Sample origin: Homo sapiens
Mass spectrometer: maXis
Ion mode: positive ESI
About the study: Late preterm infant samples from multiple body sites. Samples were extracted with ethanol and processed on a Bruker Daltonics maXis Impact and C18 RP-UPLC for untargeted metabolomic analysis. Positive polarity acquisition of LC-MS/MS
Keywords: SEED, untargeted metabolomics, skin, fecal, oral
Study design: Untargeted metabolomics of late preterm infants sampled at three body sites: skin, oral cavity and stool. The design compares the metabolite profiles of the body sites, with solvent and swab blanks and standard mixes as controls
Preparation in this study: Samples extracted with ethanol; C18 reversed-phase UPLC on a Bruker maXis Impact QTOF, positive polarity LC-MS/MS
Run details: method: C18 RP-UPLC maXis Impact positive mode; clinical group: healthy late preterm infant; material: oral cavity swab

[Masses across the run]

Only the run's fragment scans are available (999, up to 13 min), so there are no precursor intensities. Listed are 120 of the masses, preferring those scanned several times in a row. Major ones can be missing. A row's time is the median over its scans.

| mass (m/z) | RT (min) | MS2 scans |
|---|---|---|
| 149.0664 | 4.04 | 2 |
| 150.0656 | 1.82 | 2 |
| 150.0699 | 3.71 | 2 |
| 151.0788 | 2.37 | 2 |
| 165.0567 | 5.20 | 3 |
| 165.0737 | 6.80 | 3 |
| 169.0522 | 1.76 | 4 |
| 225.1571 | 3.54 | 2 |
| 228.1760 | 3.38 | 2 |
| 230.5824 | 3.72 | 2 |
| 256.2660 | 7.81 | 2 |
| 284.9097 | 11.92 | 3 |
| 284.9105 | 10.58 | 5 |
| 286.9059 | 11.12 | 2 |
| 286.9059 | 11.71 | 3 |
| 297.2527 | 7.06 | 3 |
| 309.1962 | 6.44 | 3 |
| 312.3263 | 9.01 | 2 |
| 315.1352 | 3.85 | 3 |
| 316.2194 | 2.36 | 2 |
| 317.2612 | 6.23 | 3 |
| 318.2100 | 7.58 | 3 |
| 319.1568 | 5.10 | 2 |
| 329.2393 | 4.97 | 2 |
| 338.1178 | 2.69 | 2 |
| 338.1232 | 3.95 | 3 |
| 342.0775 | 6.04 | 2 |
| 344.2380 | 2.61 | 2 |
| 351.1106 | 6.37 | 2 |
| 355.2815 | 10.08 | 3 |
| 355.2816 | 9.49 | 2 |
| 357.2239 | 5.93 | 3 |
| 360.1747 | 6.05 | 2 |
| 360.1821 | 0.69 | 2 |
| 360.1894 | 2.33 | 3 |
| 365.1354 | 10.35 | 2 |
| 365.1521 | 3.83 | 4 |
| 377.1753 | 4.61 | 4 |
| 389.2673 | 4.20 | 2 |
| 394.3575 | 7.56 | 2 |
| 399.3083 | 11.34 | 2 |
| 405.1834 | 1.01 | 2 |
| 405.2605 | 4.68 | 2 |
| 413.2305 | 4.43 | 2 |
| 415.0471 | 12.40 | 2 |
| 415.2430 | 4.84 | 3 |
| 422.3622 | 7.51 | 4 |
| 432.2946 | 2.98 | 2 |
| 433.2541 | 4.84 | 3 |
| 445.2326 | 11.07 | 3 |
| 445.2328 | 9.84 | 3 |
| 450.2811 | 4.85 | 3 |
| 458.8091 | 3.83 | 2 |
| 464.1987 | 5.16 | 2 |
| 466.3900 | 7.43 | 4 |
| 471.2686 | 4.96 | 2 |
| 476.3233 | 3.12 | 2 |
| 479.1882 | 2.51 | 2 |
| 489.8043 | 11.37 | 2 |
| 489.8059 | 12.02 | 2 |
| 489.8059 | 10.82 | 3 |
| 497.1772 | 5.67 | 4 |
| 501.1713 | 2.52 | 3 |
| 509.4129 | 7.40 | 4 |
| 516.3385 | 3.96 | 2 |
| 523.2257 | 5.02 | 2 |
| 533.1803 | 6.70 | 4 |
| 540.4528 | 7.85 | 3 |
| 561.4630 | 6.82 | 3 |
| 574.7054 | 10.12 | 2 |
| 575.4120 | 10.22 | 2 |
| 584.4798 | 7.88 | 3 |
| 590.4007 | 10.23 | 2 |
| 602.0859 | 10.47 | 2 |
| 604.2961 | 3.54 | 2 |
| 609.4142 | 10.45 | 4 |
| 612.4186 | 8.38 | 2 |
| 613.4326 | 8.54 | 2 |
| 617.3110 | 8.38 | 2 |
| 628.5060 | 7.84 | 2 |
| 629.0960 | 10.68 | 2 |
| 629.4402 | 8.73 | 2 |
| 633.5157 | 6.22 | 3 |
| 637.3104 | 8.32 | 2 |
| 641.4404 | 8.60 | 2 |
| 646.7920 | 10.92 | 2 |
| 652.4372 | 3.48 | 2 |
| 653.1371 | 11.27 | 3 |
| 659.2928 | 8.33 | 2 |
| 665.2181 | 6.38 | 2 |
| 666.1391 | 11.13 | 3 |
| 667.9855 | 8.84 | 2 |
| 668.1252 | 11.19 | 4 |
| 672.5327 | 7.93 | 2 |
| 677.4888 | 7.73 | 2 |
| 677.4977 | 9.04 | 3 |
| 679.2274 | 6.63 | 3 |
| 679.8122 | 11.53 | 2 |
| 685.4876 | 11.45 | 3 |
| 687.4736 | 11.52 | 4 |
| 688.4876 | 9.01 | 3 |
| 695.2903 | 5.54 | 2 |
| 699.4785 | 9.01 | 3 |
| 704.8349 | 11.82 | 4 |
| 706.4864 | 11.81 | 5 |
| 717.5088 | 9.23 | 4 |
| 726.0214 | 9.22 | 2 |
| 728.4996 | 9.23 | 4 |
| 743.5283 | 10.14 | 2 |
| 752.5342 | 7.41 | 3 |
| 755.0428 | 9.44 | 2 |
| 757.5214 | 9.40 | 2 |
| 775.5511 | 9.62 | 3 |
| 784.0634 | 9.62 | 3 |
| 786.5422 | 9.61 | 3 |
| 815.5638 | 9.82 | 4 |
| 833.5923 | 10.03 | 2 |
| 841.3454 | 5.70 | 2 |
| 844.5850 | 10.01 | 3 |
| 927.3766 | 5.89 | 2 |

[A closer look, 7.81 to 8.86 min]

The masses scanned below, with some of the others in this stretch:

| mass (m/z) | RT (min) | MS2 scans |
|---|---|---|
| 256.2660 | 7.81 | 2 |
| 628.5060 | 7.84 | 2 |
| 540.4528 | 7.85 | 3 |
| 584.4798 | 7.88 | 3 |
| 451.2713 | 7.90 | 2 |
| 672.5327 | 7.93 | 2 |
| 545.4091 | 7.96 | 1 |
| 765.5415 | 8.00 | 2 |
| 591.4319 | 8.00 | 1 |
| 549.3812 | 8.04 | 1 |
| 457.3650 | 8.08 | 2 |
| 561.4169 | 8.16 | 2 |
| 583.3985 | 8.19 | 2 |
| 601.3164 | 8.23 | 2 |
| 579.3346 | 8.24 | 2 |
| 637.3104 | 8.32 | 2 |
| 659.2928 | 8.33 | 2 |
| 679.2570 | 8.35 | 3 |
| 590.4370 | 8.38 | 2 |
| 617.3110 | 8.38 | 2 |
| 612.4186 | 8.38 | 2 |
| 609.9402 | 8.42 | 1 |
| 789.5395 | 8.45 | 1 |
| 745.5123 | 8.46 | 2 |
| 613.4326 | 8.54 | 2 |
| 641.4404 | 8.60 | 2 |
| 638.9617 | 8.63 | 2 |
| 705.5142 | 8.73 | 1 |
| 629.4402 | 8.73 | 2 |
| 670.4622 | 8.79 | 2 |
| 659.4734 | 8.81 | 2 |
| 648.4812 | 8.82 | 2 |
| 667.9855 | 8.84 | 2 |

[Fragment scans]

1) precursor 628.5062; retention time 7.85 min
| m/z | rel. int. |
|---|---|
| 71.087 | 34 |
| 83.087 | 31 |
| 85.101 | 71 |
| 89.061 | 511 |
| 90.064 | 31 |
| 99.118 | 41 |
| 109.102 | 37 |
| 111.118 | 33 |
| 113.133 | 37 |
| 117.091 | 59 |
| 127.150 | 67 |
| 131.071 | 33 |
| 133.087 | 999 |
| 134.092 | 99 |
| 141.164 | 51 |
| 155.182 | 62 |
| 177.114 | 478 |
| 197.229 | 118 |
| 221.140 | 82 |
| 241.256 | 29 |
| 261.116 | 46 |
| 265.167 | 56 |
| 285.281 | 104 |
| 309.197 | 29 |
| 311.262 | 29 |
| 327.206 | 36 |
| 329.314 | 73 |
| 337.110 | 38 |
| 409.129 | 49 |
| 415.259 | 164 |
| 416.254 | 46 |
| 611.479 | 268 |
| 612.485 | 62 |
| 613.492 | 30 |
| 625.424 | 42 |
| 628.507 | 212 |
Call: Best ion formula, uncertain: C32H70NO10+. A better scan would help confirm this.
Annotated peaks: 85.101: C6H13+; 89.061: C4H9O2+; 99.118: C7H15+; 117.091: C6H13O2+; 127.150: C9H19+; 133.087: C6H13O3+; 141.164: C10H21+; 177.114: C8H17O4+; 197.229: C14H29+; 221.140: C10H21O5+; 285.281: C18H37O2+; 415.259: C18H39O10+; 416.254: C17H38NO10+; 611.479: C32H67O10+ (NH3 lost); 628.507: C32H70NO10+ (precursor)
Chance of each structure for C32H66O10 [M+NH4]+: CCCCCCCCCCCCCCOCCOCCOCCOCCOCCOCCOCCOCCOCCO: 0.22; CCCCCCCCOCCOCCOCCOCCOCCOCCOCCOCCOCCOCCCCCC: 0.03; none of these: 0.75

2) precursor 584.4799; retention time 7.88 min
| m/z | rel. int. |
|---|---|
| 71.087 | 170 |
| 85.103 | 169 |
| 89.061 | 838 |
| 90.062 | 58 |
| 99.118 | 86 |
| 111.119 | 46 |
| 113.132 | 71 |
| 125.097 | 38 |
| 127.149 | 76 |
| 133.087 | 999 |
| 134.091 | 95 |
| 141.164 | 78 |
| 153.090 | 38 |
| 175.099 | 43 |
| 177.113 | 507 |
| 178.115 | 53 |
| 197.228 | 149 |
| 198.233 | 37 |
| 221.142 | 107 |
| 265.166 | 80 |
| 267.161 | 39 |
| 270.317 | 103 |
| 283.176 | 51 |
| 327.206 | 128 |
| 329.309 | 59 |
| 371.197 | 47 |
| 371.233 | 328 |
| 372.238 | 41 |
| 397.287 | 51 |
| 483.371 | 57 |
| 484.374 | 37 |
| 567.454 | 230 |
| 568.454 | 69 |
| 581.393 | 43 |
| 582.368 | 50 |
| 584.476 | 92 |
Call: Best ion formula, uncertain: C30H66NO9+. A better scan would help confirm this.
Annotated peaks: 71.087: C5H11+; 85.103: C6H13+; 89.061: C4H9O2+; 99.118: C7H15+; 113.132: C8H17+; 127.149: C9H19+; 133.087: C6H13O3+; 141.164: C10H21+; 177.113: C8H17O4+; 197.228: C14H29+; 265.166: C12H25O6+; 270.317: C18H40N+; 283.176: C12H27O7+; 567.454: C30H63O9+ (NH3 lost); 584.476: C30H66NO9+ (precursor)
Chance of each structure for C30H62O9 [M+NH4]+: CCCCCCCCCCCCCCOCCOCCOCCOCCOCCOCCOCCOCCO: 0.31; none of these: 0.69

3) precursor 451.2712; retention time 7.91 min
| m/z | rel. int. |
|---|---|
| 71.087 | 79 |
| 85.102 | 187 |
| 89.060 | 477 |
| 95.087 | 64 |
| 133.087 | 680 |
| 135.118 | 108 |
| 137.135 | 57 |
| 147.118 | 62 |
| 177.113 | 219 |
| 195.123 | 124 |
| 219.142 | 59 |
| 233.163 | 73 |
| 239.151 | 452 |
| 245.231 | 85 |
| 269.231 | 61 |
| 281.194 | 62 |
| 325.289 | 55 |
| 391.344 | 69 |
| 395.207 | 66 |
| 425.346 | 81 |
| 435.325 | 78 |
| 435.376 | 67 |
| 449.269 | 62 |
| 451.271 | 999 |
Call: Best ion formula, uncertain: C23H40NaO7+. This ion alone may not settle the call.
Annotated peaks: 71.087: C5H11+; 85.102: C6H13+; 89.060: C4H9O2+; 95.087: C7H11+; 133.087: C6H13O3+; 135.118: C10H15+; 147.118: C11H15+; 177.113: C8H17O4+; 195.123: C8H19O5+; 239.151: C10H23O6+; 281.194: C13H29O6+; 395.207: C19H32NaO7+ (C4H8 lost)

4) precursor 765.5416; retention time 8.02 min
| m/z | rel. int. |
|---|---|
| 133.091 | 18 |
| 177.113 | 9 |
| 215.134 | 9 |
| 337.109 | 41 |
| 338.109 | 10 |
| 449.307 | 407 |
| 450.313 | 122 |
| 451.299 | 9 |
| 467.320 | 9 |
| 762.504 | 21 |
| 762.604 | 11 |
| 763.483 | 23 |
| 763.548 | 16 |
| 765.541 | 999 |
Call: Best ion formula, uncertain: C42H79NaO8P+. This ion alone may not settle the call.

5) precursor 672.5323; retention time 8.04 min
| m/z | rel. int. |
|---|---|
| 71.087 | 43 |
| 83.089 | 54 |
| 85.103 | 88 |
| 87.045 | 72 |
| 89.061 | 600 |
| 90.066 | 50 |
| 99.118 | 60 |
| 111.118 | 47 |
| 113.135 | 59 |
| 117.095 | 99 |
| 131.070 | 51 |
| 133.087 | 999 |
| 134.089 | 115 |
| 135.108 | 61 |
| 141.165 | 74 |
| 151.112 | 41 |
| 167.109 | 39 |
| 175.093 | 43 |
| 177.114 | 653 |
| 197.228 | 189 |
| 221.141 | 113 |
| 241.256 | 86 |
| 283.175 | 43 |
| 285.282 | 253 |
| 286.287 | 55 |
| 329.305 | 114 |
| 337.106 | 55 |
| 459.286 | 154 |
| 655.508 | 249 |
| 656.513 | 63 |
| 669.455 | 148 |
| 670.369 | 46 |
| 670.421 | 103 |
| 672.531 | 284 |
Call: Likely formula C34H70O11 ([M+NH4]+, ion C34H74NO11+). A better scan would help confirm this.
Annotated peaks: 71.087: C5H11+; 87.045: C4H7O2+; 89.061: C4H9O2+; 99.118: C7H15+; 111.118: C8H15+; 131.070: C6H11O3+; 133.087: C6H13O3+; 141.165: C10H21+; 151.112: C10H15O+; 177.114: C8H17O4+; 197.228: C14H29+; 283.175: C12H27O7+; 285.282: C18H37O2+; 329.305: C20H41O3+; 655.508: C34H71O11+ (NH3 lost); 672.531: C34H74NO11+ (precursor)
Chance of each structure for C34H70O11 [M+NH4]+: CCCCCCCCCCCCCCOCCOCCOCCOCCOCCOCCOCCOCCOCCOCCO: 0.28; CCCCCCCOCCOCCOCCOCCOCCOCCOCCOCCOCCOCCOCCCCCCC: 0.04; CCCCCCCCOCCOCCOCCOCCOCCOCCOCCOCCOCCOCCOCCCCCC: 0.04; none of these: 0.64

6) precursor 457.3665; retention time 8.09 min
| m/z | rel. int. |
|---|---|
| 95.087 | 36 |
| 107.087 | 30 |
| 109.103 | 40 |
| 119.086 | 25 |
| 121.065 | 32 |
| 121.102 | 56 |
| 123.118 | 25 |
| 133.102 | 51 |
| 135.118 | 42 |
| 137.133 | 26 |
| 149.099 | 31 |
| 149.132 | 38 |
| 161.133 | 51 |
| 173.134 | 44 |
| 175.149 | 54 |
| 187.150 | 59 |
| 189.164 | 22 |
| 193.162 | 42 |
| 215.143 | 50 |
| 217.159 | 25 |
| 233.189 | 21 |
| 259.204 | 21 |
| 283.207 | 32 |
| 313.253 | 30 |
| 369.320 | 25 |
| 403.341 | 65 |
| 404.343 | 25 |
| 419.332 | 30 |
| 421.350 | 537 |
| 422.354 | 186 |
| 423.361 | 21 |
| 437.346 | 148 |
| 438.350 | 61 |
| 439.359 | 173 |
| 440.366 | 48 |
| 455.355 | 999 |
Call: Neutral losses: H2O to 439.359. Candidate ion formulas, none certain: C30H49O3+, score 0.89. Under C30H49O3+: assigned ions: 439.359 C30H47O2+, 421.350 C30H45O+, 403.341 C30H43+, 215.143 C15H19O+, 187.150 C14H19+, 175.149 C13H19+, 173.134 C13H17+, 161.133 C12H17+, 135.118 C10H15+, 133.102 C10H13+, 121.102 C9H13+.

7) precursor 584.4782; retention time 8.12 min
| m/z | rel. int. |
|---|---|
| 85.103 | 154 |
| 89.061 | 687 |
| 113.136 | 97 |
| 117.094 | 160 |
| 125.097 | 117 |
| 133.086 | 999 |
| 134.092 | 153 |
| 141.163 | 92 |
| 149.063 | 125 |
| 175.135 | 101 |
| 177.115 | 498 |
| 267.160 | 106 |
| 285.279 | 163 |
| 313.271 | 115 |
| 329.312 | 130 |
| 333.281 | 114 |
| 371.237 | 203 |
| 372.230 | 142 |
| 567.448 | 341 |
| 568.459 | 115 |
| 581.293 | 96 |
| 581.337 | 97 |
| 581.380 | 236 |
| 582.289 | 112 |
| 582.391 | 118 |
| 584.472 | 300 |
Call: Best ion formula, uncertain: C30H66NO9+. A better scan would help confirm this.
Annotated peaks: 85.103: C6H13+; 89.061: C4H9O2+; 125.097: C8H13O+; 133.086: C6H13O3+; 141.163: C10H21+; 267.160: C15H23O4+; 285.279: C18H37O2+; 313.271: C19H37O3+; 567.448: C30H63O9+ (NH3 lost); 584.472: C30H66NO9+ (precursor)

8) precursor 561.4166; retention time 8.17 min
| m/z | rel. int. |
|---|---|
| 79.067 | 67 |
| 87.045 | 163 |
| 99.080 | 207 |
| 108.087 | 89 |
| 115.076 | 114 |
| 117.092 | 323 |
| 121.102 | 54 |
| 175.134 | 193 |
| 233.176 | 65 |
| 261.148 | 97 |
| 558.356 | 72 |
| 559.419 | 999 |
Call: By mass alone: 121.102 C9H13+, 87.045 C4H7O2+.

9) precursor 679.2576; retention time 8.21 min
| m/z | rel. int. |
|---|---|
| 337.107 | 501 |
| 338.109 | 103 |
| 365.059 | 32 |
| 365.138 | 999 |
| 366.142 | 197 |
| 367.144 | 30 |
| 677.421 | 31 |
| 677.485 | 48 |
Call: Candidate ion formulas, none certain: C31H44NaO15+, score 0.15.

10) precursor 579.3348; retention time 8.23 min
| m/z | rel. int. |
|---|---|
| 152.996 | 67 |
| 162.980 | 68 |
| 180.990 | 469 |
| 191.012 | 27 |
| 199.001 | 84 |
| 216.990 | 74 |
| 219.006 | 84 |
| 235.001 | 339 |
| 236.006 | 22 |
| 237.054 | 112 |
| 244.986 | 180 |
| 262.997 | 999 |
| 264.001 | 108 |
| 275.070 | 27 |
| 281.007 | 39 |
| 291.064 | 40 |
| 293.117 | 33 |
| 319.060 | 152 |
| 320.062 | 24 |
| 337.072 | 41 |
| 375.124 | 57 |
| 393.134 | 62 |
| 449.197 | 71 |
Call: Likely formula C28H51O10P ([M+H]+, ion C28H52O10P+). A better scan would help confirm this.
Annotated peaks: 152.996: C3H6O5P+; 162.980: C4H4O5P+; 180.990: C4H6O6P+; 216.990: C7H6O6P+; 244.986: C8H6O7P+; 337.072: C12H18O9P+; 393.134: C16H26O9P+; 449.197: C20H34O9P+
Chance of each structure for C28H51O10P [M+H]+: CCCCOC(=O)CC(C(=O)OCCCC)P(=O)(OCCCC)C(CC(=O)OCCCC)C(=O)OCCCC (in silico): 0.13; none of these: 0.87

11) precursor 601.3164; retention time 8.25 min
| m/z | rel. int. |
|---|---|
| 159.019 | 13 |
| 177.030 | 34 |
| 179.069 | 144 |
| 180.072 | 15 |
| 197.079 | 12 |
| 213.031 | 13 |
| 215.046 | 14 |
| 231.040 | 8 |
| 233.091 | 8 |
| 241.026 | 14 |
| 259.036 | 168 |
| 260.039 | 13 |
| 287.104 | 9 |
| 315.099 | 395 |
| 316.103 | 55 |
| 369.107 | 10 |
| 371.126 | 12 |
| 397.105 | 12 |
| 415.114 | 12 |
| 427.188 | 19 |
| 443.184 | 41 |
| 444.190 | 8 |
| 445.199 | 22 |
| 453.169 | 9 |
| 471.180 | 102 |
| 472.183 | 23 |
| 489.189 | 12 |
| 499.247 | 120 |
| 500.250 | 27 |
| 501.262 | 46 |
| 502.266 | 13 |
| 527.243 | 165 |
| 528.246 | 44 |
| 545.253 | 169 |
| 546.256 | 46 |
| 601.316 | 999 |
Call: Appears at about the same time as scan 10, and together they fit one molecule, C28H51O10P, as [M+H]+ there and [M+Na]+ here. That would make the ion C28H51NaO10P+.
Annotated peaks: 427.188: C19H33NaO7P+; 443.184: C19H33NaO8P+; 471.180: C20H33NaO9P+; 527.243: C24H41NaO9P+ (C4H10O lost); 545.253: C24H43NaO10P+ (C4H8 lost); 601.316: C28H51NaO10P+ (precursor)

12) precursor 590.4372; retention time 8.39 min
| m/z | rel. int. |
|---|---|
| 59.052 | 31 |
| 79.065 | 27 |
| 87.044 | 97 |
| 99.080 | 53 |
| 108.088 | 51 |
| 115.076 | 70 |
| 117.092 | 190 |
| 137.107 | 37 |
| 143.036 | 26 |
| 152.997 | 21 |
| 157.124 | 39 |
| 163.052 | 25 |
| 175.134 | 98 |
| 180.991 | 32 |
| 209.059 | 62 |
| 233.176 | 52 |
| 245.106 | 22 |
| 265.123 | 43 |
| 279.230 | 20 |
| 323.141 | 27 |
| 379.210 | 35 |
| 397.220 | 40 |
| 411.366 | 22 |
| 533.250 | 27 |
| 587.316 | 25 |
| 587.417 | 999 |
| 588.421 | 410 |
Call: By mass alone: 87.044 C4H7O2+. Candidate ion formulas, none certain: C30H60N3O8+, score 0.21.

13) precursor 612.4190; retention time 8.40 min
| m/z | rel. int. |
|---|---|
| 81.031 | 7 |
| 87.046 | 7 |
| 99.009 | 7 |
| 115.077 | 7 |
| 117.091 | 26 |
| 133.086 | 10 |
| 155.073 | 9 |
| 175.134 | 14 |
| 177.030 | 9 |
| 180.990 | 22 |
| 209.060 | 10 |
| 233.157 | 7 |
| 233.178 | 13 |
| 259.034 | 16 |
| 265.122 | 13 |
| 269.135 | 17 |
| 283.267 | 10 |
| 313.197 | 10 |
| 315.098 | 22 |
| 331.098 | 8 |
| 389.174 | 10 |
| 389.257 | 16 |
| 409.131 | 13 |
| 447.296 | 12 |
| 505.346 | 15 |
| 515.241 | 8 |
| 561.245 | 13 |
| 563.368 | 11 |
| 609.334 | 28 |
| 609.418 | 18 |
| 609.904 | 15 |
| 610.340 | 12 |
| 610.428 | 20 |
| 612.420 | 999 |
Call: By mass alone: 115.077 C6H11O2+, 99.009 C4H3O3+.

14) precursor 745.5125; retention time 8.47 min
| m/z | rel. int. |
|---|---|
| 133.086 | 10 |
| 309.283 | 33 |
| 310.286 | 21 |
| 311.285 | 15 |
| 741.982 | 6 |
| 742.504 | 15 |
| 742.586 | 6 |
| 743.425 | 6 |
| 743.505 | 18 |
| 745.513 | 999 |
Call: Ion formula C38H74NaO12+; adduct and structure open. This ion alone may not settle the call.

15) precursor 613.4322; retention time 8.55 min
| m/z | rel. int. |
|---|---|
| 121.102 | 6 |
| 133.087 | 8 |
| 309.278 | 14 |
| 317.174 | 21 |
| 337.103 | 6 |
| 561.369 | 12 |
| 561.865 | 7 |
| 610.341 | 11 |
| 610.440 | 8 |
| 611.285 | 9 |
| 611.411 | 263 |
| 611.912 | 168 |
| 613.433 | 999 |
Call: Ion formula C32H62NaO9+; adduct and structure open. This ion alone may not settle the call.

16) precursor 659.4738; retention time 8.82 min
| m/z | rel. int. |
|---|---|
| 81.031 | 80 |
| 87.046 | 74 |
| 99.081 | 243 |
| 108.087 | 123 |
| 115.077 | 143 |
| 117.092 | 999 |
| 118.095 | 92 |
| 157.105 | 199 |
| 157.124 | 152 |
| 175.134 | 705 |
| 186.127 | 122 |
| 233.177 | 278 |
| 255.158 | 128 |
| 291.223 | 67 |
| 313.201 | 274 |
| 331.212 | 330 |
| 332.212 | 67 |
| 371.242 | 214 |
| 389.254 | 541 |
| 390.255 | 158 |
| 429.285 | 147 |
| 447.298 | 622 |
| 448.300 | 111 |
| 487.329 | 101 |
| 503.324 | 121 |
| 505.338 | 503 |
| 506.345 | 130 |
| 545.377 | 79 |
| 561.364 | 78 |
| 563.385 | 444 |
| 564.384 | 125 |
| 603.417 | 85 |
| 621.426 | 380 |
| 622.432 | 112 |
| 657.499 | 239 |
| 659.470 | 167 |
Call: By mass alone: 157.124 C9H17O2+, 87.046 C4H7O2+. Candidate ion formulas, none certain: C36H67O10+, score 0.40.

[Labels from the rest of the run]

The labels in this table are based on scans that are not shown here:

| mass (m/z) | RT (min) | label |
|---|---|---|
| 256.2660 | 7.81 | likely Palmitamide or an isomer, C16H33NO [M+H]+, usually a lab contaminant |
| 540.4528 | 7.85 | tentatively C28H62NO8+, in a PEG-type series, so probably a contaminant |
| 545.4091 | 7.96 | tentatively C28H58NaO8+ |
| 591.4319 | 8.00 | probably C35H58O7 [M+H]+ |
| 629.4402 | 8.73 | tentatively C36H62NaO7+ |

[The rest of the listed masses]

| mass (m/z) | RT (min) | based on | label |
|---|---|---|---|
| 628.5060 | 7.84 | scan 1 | tentatively C32H70NO10+, in a PEG-type series, so probably a contaminant |
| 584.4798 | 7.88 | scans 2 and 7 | tentatively C30H66NO9+, in a PEG-type series, so probably a contaminant |
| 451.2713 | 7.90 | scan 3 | tentatively C23H40NaO7+ |
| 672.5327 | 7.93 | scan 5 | probably C34H70O11 [M+NH4]+, in a PEG-type series, so probably a contaminant |
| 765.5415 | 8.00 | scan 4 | tentatively C42H79NaO8P+ |
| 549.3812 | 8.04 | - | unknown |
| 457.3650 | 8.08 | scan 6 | unknown |
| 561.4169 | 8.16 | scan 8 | unknown |
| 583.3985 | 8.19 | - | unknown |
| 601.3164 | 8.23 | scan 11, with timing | probably [M+Na]+ of the molecule that gives 579.3346 (C28H51O10P) |
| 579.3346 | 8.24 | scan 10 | probably C28H51O10P [M+H]+ |
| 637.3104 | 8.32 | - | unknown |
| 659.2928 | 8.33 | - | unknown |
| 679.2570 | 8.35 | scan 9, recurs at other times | unknown (perhaps background, or a peak's tail) |
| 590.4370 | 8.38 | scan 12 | unknown |
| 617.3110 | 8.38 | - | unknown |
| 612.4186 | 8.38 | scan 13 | unknown |
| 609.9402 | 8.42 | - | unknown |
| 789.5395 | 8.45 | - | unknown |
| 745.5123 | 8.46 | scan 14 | probably C38H74NaO12+ |
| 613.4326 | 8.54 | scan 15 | probably C32H62NaO9+ |
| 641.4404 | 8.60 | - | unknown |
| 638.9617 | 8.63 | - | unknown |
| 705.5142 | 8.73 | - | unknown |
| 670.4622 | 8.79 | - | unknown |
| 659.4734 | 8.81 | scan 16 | unknown |
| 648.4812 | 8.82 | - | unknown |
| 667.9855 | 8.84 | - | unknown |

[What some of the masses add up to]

- At 8.24 min, 2 masses probably come from one molecule, C28H51O10P: 579.3346 [M+H]+ and 601.3164 [M+Na]+.